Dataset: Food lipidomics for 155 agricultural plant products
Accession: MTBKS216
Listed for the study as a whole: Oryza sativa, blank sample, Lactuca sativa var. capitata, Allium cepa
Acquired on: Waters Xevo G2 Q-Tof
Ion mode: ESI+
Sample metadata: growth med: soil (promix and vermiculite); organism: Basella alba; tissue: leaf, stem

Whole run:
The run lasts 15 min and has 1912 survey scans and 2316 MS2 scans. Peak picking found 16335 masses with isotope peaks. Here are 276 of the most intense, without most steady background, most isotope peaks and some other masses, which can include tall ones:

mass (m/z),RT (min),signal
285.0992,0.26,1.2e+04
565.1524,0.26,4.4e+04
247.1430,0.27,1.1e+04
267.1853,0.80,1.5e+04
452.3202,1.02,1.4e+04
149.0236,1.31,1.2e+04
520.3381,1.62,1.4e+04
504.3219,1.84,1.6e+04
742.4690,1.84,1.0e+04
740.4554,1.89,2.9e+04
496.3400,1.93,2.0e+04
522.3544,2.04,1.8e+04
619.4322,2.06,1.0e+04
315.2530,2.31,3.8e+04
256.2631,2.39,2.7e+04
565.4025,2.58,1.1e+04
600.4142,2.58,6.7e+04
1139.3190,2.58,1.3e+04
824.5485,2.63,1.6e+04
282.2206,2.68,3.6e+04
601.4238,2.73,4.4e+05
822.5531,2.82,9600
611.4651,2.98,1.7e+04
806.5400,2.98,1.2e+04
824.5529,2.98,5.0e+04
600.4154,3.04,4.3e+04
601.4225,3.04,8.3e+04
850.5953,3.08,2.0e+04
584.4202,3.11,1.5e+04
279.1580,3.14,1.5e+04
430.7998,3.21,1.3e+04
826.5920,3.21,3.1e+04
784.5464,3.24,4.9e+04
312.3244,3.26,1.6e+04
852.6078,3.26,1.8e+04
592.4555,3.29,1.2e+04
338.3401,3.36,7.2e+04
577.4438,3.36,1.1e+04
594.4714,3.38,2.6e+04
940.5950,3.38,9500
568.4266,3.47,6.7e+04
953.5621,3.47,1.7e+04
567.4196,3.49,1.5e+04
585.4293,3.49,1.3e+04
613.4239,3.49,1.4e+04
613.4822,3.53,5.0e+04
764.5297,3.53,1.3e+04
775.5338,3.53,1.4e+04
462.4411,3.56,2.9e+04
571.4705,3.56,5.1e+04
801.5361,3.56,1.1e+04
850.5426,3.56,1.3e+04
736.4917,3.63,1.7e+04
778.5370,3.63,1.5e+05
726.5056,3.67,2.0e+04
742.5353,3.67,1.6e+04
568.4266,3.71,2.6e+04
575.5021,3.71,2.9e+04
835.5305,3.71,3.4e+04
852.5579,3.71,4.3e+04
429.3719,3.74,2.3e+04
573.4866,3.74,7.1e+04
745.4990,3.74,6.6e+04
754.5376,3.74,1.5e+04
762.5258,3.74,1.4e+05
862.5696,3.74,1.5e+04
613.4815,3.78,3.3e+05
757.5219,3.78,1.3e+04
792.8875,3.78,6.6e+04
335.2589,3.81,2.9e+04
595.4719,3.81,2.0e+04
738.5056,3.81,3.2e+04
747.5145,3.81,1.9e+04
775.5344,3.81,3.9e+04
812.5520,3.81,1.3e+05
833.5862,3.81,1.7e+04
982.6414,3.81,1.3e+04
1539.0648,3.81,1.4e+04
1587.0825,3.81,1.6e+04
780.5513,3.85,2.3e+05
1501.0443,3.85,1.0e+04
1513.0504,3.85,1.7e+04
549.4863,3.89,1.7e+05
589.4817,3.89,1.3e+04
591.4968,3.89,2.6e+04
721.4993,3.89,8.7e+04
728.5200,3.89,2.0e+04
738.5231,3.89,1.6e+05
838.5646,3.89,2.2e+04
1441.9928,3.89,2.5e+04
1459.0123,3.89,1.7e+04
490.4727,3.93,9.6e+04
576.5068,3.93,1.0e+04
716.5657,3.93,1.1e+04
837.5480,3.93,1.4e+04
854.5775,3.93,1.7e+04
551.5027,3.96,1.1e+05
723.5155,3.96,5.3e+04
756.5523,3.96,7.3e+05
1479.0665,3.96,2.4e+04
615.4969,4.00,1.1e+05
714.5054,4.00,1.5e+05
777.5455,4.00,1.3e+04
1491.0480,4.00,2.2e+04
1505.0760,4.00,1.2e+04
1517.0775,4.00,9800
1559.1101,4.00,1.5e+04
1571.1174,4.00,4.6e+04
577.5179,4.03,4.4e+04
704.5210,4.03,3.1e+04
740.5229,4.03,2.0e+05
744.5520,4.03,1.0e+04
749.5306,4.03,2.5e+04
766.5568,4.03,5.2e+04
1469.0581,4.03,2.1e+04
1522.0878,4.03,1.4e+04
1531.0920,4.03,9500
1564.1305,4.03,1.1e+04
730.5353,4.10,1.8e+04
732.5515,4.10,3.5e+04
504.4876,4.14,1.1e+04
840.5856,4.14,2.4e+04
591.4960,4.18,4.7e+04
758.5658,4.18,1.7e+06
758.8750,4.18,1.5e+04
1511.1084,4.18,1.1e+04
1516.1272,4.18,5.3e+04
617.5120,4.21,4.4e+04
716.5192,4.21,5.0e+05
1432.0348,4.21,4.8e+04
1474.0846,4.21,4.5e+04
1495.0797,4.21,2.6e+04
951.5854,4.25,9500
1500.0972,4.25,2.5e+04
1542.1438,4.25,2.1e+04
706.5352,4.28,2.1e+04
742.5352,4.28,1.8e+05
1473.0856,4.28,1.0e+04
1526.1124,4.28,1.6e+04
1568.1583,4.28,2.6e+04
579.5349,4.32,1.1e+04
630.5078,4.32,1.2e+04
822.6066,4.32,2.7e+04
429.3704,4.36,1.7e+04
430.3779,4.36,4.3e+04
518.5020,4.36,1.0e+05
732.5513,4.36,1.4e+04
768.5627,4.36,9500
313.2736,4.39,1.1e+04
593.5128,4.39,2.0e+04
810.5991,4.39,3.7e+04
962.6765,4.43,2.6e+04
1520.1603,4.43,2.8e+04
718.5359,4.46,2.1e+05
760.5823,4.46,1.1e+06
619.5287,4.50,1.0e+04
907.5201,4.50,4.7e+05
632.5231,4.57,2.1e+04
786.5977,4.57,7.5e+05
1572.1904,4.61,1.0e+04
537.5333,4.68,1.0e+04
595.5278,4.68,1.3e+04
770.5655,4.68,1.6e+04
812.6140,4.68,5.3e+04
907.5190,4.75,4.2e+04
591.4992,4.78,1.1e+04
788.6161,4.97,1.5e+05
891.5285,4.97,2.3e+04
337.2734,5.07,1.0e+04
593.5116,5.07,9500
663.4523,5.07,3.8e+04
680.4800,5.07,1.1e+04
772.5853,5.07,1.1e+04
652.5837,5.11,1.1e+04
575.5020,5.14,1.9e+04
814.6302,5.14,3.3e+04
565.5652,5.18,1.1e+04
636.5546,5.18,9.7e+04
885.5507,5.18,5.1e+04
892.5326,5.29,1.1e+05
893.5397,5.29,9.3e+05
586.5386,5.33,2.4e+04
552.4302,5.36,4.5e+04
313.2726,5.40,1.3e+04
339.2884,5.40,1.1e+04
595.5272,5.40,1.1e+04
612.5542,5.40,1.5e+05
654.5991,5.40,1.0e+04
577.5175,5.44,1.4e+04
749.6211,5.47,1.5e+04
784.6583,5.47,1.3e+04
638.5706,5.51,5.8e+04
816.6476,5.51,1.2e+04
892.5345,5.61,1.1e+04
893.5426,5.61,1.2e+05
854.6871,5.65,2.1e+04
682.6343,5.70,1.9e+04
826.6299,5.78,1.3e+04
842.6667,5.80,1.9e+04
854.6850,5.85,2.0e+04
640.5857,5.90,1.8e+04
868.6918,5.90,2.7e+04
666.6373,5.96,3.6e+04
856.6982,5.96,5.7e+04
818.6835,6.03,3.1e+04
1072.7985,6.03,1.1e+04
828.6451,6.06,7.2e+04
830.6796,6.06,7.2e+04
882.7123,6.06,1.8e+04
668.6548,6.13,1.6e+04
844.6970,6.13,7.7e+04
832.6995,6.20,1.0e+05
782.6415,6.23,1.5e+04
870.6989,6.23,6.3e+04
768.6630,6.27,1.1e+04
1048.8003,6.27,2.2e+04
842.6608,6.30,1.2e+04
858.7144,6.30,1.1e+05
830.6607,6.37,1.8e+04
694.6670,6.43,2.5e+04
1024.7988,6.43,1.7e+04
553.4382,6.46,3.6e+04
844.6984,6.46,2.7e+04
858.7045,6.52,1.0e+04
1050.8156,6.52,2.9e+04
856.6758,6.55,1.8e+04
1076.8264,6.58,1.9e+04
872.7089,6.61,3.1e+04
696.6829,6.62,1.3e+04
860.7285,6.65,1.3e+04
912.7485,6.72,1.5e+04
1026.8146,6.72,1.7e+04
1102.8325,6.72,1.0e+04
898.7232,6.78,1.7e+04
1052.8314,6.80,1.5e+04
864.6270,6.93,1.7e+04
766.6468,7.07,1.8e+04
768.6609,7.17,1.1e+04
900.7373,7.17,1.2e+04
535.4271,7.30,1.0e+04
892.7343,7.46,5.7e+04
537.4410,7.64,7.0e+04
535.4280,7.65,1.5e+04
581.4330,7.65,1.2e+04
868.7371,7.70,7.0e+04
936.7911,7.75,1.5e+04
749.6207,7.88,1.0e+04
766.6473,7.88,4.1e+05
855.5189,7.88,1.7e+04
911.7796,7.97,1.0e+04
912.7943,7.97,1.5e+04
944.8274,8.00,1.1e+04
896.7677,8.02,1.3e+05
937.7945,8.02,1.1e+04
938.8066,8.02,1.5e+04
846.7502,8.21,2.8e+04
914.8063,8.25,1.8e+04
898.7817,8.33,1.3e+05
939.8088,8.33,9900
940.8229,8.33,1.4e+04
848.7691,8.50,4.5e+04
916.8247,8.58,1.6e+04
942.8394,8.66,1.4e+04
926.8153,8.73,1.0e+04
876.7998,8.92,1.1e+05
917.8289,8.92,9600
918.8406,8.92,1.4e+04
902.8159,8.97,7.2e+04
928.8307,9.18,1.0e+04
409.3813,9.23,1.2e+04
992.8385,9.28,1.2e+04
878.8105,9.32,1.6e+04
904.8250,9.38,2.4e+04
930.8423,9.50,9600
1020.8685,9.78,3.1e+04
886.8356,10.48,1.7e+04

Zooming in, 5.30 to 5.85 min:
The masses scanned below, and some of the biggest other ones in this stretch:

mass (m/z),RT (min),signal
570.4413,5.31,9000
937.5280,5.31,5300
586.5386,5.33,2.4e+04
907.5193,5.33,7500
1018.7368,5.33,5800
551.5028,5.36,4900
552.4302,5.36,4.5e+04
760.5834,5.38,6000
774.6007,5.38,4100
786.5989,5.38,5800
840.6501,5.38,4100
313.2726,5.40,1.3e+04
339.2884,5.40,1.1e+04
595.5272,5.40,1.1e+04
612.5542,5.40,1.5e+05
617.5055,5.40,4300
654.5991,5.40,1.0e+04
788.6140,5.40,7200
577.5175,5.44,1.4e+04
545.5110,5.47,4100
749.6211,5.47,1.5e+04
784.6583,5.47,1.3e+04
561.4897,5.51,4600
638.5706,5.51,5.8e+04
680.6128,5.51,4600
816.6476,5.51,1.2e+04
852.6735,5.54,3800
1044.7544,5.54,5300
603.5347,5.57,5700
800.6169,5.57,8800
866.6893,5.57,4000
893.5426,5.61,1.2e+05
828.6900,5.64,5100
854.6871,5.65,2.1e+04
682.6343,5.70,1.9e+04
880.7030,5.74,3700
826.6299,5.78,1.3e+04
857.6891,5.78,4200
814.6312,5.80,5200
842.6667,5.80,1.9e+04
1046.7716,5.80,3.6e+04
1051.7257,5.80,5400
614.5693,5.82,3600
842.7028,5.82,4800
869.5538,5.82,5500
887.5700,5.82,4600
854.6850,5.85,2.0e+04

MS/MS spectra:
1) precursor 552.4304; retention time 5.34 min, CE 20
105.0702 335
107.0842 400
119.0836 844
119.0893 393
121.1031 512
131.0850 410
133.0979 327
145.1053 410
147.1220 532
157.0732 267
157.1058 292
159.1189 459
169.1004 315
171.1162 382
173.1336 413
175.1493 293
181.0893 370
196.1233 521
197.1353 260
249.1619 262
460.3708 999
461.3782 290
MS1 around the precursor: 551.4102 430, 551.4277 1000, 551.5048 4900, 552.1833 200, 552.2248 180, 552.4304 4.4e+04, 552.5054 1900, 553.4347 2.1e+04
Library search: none. No formula scored well. Fragments with one fitting formula: 173.1336 C13H17+, 105.0702 C8H9+.

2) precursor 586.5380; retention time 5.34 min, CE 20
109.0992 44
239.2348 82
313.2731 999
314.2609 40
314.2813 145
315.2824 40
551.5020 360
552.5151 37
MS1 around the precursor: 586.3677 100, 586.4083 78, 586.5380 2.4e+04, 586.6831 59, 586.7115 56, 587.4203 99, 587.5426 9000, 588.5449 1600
DG 16:0_16:0, C35H68O5, [M+NH4]+; diacylglycerol by its class-specific fragments.
Peak assignments: m/z 313.2731 C19H37O3+ | m/z 551.5020 C35H67O4+

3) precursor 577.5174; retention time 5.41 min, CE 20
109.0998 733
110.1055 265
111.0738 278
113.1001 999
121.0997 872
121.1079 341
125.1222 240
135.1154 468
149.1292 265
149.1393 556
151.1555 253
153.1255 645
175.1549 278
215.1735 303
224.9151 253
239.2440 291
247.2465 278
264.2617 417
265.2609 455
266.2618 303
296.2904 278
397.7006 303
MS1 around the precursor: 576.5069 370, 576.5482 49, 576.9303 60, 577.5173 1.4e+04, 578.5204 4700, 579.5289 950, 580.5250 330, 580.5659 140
Tentative composition C37H69O4+.

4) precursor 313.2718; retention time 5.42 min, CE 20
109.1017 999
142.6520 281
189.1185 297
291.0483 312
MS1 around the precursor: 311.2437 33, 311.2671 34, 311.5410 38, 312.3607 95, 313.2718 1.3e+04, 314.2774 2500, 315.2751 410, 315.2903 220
Tentative composition C19H37O3+. May be an in-source fragment. (p = 0.65).
Peak assignments: m/z 109.1017 C8H13+

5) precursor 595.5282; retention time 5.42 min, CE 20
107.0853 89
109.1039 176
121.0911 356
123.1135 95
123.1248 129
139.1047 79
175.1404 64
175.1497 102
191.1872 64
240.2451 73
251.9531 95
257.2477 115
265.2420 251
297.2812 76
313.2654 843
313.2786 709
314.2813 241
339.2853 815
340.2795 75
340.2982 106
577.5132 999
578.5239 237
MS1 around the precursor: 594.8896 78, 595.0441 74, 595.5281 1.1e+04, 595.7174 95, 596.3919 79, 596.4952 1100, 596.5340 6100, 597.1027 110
Ion formula C37H71O5+; adduct and structure open. Some main peaks are unassigned, so the spectrum may be mixed.

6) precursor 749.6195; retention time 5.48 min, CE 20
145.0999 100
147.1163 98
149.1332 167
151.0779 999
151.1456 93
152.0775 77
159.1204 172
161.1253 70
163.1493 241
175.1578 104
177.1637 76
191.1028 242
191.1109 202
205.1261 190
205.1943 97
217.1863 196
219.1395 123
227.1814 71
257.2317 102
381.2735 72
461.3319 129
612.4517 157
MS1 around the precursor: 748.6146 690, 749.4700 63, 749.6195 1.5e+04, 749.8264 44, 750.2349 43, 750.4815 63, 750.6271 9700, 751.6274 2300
Tentative composition C53H81O2+. This scan alone may not settle the call. Some main peaks are unassigned, so the spectrum may be mixed.

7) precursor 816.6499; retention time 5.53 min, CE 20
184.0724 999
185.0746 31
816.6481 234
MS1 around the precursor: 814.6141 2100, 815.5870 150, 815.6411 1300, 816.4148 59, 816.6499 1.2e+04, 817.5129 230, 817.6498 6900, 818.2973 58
C46H91NO8P+; most likely C46H90NO8P as [M+H]+. No structure assigned. (p = 0.82). Likely class: Glycerophospholipids. This scan alone may not settle the call.
Peak assignments: m/z 184.0724 C5H15NO4P+ | m/z 816.6481 C46H91NO8P+ precursor

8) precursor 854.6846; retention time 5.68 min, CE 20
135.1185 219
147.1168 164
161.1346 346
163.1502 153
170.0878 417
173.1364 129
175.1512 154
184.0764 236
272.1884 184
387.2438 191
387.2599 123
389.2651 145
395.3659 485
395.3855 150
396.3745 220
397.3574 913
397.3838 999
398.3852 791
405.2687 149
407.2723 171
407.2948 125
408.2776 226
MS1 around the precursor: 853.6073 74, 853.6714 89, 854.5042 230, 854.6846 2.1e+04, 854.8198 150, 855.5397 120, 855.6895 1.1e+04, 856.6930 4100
Tentative composition C53H92NO7+. (p = 0.82). Likely class: Steroids and steroid derivatives.
Peak assignments: m/z 147.1168 C11H15+ | m/z 184.0764 C12H10NO+ | m/z 395.3659 C29H47+ | m/z 395.3855 C26H51O2+ | m/z 397.3838 C29H49+ | m/z 407.2723 C31H35+ | m/z 407.2948 C28H39O2+ | m/z 408.2776 C23H38NO5+

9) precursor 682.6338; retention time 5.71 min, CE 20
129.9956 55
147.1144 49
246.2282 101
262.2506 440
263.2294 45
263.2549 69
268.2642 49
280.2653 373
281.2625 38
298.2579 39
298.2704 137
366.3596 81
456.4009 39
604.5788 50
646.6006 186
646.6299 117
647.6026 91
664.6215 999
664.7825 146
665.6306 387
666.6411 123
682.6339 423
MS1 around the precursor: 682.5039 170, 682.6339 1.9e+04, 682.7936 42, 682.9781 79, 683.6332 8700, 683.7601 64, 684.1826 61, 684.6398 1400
C42H84NO5+; most likely C42H83NO5 as [M+H]+. No structure assigned. This scan alone may not settle the call. (p = 0.77).
Peak assignments: m/z 268.2642 C17H34NO+ | m/z 280.2653 C18H34NO+ | m/z 664.6215 C42H82NO4+ | m/z 682.6339 C42H84NO5+ precursor

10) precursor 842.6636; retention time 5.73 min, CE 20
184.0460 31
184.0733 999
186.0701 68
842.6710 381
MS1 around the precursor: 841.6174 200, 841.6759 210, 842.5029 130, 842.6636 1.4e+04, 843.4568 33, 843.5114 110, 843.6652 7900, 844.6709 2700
PC 40:2, C48H92NO8P, [M+H]+; phosphatidylcholine by its class-specific fragments.
Peak assignments: m/z 184.0733 C5H15NO4P+ | m/z 842.6710 C48H93NO8P+ precursor

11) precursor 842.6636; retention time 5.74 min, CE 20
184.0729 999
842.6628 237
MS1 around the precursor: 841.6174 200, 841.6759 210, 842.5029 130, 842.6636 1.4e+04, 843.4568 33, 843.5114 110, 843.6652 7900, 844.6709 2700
Lipid: PC 40:2 (C48H92NO8P, [M+H]+).
Peak assignments: m/z 184.0729 C5H15NO4P+ | m/z 842.6628 C48H93NO8P+ precursor

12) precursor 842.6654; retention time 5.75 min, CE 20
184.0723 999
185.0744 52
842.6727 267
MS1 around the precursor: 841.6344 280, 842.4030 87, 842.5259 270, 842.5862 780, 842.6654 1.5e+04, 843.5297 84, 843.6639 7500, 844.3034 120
PC 40:2, C48H92NO8P, [M+H]+; phosphatidylcholine by its class-specific fragments.
Peak assignments: m/z 184.0723 C5H15NO4P+ | m/z 842.6727 C48H93NO8P+ precursor

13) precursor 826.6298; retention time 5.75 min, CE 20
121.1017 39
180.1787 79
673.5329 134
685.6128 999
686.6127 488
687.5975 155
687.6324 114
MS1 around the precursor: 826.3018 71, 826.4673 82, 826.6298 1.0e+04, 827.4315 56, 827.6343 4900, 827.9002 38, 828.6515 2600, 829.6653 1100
phosphatidylethanolamine; PE 42:3; C47H88NO8P; [M+H]+.
Peak assignments: m/z 685.6128 C45H81O4+ | m/z 687.5975 C44H79O5+ | m/z 687.6324 C45H83O4+

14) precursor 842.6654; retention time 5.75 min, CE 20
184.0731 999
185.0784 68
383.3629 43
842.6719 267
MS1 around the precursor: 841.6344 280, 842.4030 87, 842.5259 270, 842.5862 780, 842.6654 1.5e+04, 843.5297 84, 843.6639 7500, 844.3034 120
phosphatidylcholine; PC 40:2; C48H92NO8P; [M+H]+. Sum composition; the individual chains are not resolved.
Peak assignments: m/z 184.0731 C5H15NO4P+ | m/z 842.6719 C48H93NO8P+ precursor

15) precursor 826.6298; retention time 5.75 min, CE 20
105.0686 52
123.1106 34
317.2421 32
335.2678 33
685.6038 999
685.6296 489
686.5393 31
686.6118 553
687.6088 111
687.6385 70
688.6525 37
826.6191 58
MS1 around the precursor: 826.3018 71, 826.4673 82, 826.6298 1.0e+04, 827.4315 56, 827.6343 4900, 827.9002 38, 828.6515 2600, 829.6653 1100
C47H89NO8P+; most likely C47H88NO8P as [M+H]+. No structure assigned. (p = 0.94). Likely class: Glycerophospholipids.
Peak assignments: m/z 105.0686 C8H9+ | m/z 686.6118 C44H80NO4+

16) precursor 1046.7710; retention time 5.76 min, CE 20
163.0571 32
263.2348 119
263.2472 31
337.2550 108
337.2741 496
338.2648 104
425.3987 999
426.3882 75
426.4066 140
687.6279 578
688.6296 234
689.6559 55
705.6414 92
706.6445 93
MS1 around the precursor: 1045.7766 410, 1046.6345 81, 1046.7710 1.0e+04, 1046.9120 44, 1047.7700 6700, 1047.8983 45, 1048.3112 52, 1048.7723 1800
[M+NH4]+ of DGDG 18:2_24:0, C57H104O15 (rule-based lipid annotation). Double-bond positions are not determined.
Peak assignments: m/z 337.2550 C24H33O+ | m/z 337.2741 C21H37O3+ | m/z 425.3987 C27H53O3+ | m/z 687.6279 C45H83O4+ | m/z 705.6414 C45H85O5+

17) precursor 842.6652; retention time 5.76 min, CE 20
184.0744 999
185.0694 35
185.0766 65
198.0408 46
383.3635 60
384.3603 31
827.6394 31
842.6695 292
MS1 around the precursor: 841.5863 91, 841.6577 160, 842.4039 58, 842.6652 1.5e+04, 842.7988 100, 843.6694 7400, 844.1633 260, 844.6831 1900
Level 3: PC 40:2 | C48H92NO8P | [M+H]+.
Peak assignments: m/z 198.0408 C8H8NO5+ | m/z 842.6695 C48H93NO8P+ precursor

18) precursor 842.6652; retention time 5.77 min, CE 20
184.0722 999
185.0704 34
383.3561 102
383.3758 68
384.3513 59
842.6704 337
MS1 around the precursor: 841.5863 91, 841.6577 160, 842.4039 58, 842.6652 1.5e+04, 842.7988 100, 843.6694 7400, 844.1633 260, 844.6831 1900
phosphatidylcholine; PC 40:2; C48H92NO8P; [M+H]+.
Peak assignments: m/z 184.0722 C5H15NO4P+ | m/z 842.6704 C48H93NO8P+ precursor

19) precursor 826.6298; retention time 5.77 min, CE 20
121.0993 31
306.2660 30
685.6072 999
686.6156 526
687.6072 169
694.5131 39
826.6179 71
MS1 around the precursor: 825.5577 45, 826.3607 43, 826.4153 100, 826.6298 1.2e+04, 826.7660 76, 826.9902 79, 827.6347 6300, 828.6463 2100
Level 3: PE 42:3 | C47H88NO8P | [M+H]+. Only the total of carbons and double bonds is known.
Peak assignments: m/z 686.6156 C41H85NO4P+ | m/z 687.6072 C41H84O5P+

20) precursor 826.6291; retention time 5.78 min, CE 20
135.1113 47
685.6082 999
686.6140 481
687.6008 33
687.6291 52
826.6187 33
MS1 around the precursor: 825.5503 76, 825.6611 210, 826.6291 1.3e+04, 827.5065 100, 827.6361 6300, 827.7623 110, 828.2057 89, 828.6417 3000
Level 3: PE 42:3 | C47H88NO8P | [M+H]+. Only the total of carbons and double bonds is known.
Peak assignments: m/z 687.6291 C45H83O4+

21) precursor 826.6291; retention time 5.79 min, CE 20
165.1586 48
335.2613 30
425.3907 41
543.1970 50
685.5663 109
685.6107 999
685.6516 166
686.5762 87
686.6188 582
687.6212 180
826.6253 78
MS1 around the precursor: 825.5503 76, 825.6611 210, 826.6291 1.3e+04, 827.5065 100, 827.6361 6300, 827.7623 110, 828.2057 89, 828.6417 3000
phosphatidylethanolamine; PE 42:3; C47H88NO8P; [M+H]+. Sum composition; the individual chains are not resolved.
Peak assignments: m/z 685.6107 C45H81O4+ | m/z 685.6516 C46H85O3+ | m/z 686.6188 C41H85NO4P+ | m/z 826.6253 C47H89NO8P+ precursor

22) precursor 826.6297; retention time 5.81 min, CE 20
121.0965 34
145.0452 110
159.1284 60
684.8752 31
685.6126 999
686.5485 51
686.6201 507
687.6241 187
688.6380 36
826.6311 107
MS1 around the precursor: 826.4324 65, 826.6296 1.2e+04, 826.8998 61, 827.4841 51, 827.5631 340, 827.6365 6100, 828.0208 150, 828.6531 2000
Lipid: PE 42:3 (C47H88NO8P, [M+H]+). Sum composition; the individual chains are not resolved.
Peak assignments: m/z 685.6126 C45H81O4+ | m/z 686.5485 C39H77NO6P+ | m/z 686.6201 C41H85NO4P+ | m/z 826.6311 C47H89NO8P+ precursor

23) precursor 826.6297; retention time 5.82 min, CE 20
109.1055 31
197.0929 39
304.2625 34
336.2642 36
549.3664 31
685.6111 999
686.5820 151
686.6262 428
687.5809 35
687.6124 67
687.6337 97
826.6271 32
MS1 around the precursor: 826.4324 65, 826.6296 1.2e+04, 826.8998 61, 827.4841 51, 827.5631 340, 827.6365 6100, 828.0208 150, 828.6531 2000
Level 3: PE 42:3 | C47H88NO8P | [M+H]+.
Peak assignments: m/z 685.6111 C45H81O4+ | m/z 686.5820 C40H81NO5P+ | m/z 687.6337 C45H83O4+ | m/z 826.6271 C47H89NO8P+ precursor

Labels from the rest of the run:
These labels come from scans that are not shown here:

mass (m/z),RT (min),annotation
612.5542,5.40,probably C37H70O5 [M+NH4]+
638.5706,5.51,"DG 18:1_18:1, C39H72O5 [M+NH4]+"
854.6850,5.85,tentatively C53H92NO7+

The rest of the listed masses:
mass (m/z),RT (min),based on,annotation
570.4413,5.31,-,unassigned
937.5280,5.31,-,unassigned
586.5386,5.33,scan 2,"DG 16:0_16:0, C35H68O5 [M+NH4]+"
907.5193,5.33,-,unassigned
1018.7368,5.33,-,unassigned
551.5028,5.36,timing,probably [M+H-H2O]+ of the molecule that gives 586.5386 (DG 16:0_16:0)
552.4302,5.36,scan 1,unassigned
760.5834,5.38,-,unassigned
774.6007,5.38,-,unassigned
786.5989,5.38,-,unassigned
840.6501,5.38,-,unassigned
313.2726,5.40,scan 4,tentatively C19H37O3+
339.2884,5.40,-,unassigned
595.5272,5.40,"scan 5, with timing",probably [M+H]+ of the molecule that gives 612.5542 (C37H70O5)
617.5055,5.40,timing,probably [M+Na]+ of the molecule that gives 612.5542 (C37H70O5)
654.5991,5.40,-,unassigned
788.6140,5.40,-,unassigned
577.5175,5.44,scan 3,tentatively C37H69O4+
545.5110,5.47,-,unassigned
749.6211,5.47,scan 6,tentatively C53H81O2+ (the spectrum may be mixed)
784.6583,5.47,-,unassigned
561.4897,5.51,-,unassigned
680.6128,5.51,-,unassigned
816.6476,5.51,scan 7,probably C46H90NO8P [M+H]+
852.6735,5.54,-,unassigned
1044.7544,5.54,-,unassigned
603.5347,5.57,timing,probably [M+H-H2O]+ of the molecule that gives 638.5706 (DG 18:1_18:1)
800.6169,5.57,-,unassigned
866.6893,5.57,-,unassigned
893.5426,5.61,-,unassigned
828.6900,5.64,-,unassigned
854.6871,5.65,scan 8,tentatively C53H92NO7+
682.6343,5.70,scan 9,probably C42H83NO5 [M+H]+
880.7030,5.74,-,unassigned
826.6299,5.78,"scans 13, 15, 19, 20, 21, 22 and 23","PE 42:3, C47H88NO8P [M+H]+"
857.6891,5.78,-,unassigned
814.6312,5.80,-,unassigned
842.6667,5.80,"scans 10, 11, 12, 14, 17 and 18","PC 40:2, C48H92NO8P [M+H]+"
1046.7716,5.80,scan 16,"DGDG 18:2_24:0, C57H104O15 [M+NH4]+"
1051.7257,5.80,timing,probably [M+Na]+ of the molecule that gives 1046.7716 (DGDG 18:2_24:0)
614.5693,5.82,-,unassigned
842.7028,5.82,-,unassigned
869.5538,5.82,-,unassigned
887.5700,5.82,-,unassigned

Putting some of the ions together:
- At 5.33 min, 2 masses probably come from one molecule, DG 16:0_16:0 (C35H68O5): 586.5386 [M+NH4]+ and 551.5028 [M+H-H2O]+.
- At 5.40 min, 3 masses probably come from one molecule, C37H70O5: 612.5542 [M+NH4]+, 595.5272 [M+H]+ and 617.5055 [M+Na]+.
- At 5.51 min, 2 masses probably come from one molecule, DG 18:1_18:1 (C39H72O5): 638.5706 [M+NH4]+ and 603.5347 [M+H-H2O]+.
- At 5.80 min, 2 masses probably come from one molecule, DGDG 18:2_24:0 (C57H104O15): 1046.7716 [M+NH4]+ and 1051.7257 [M+Na]+.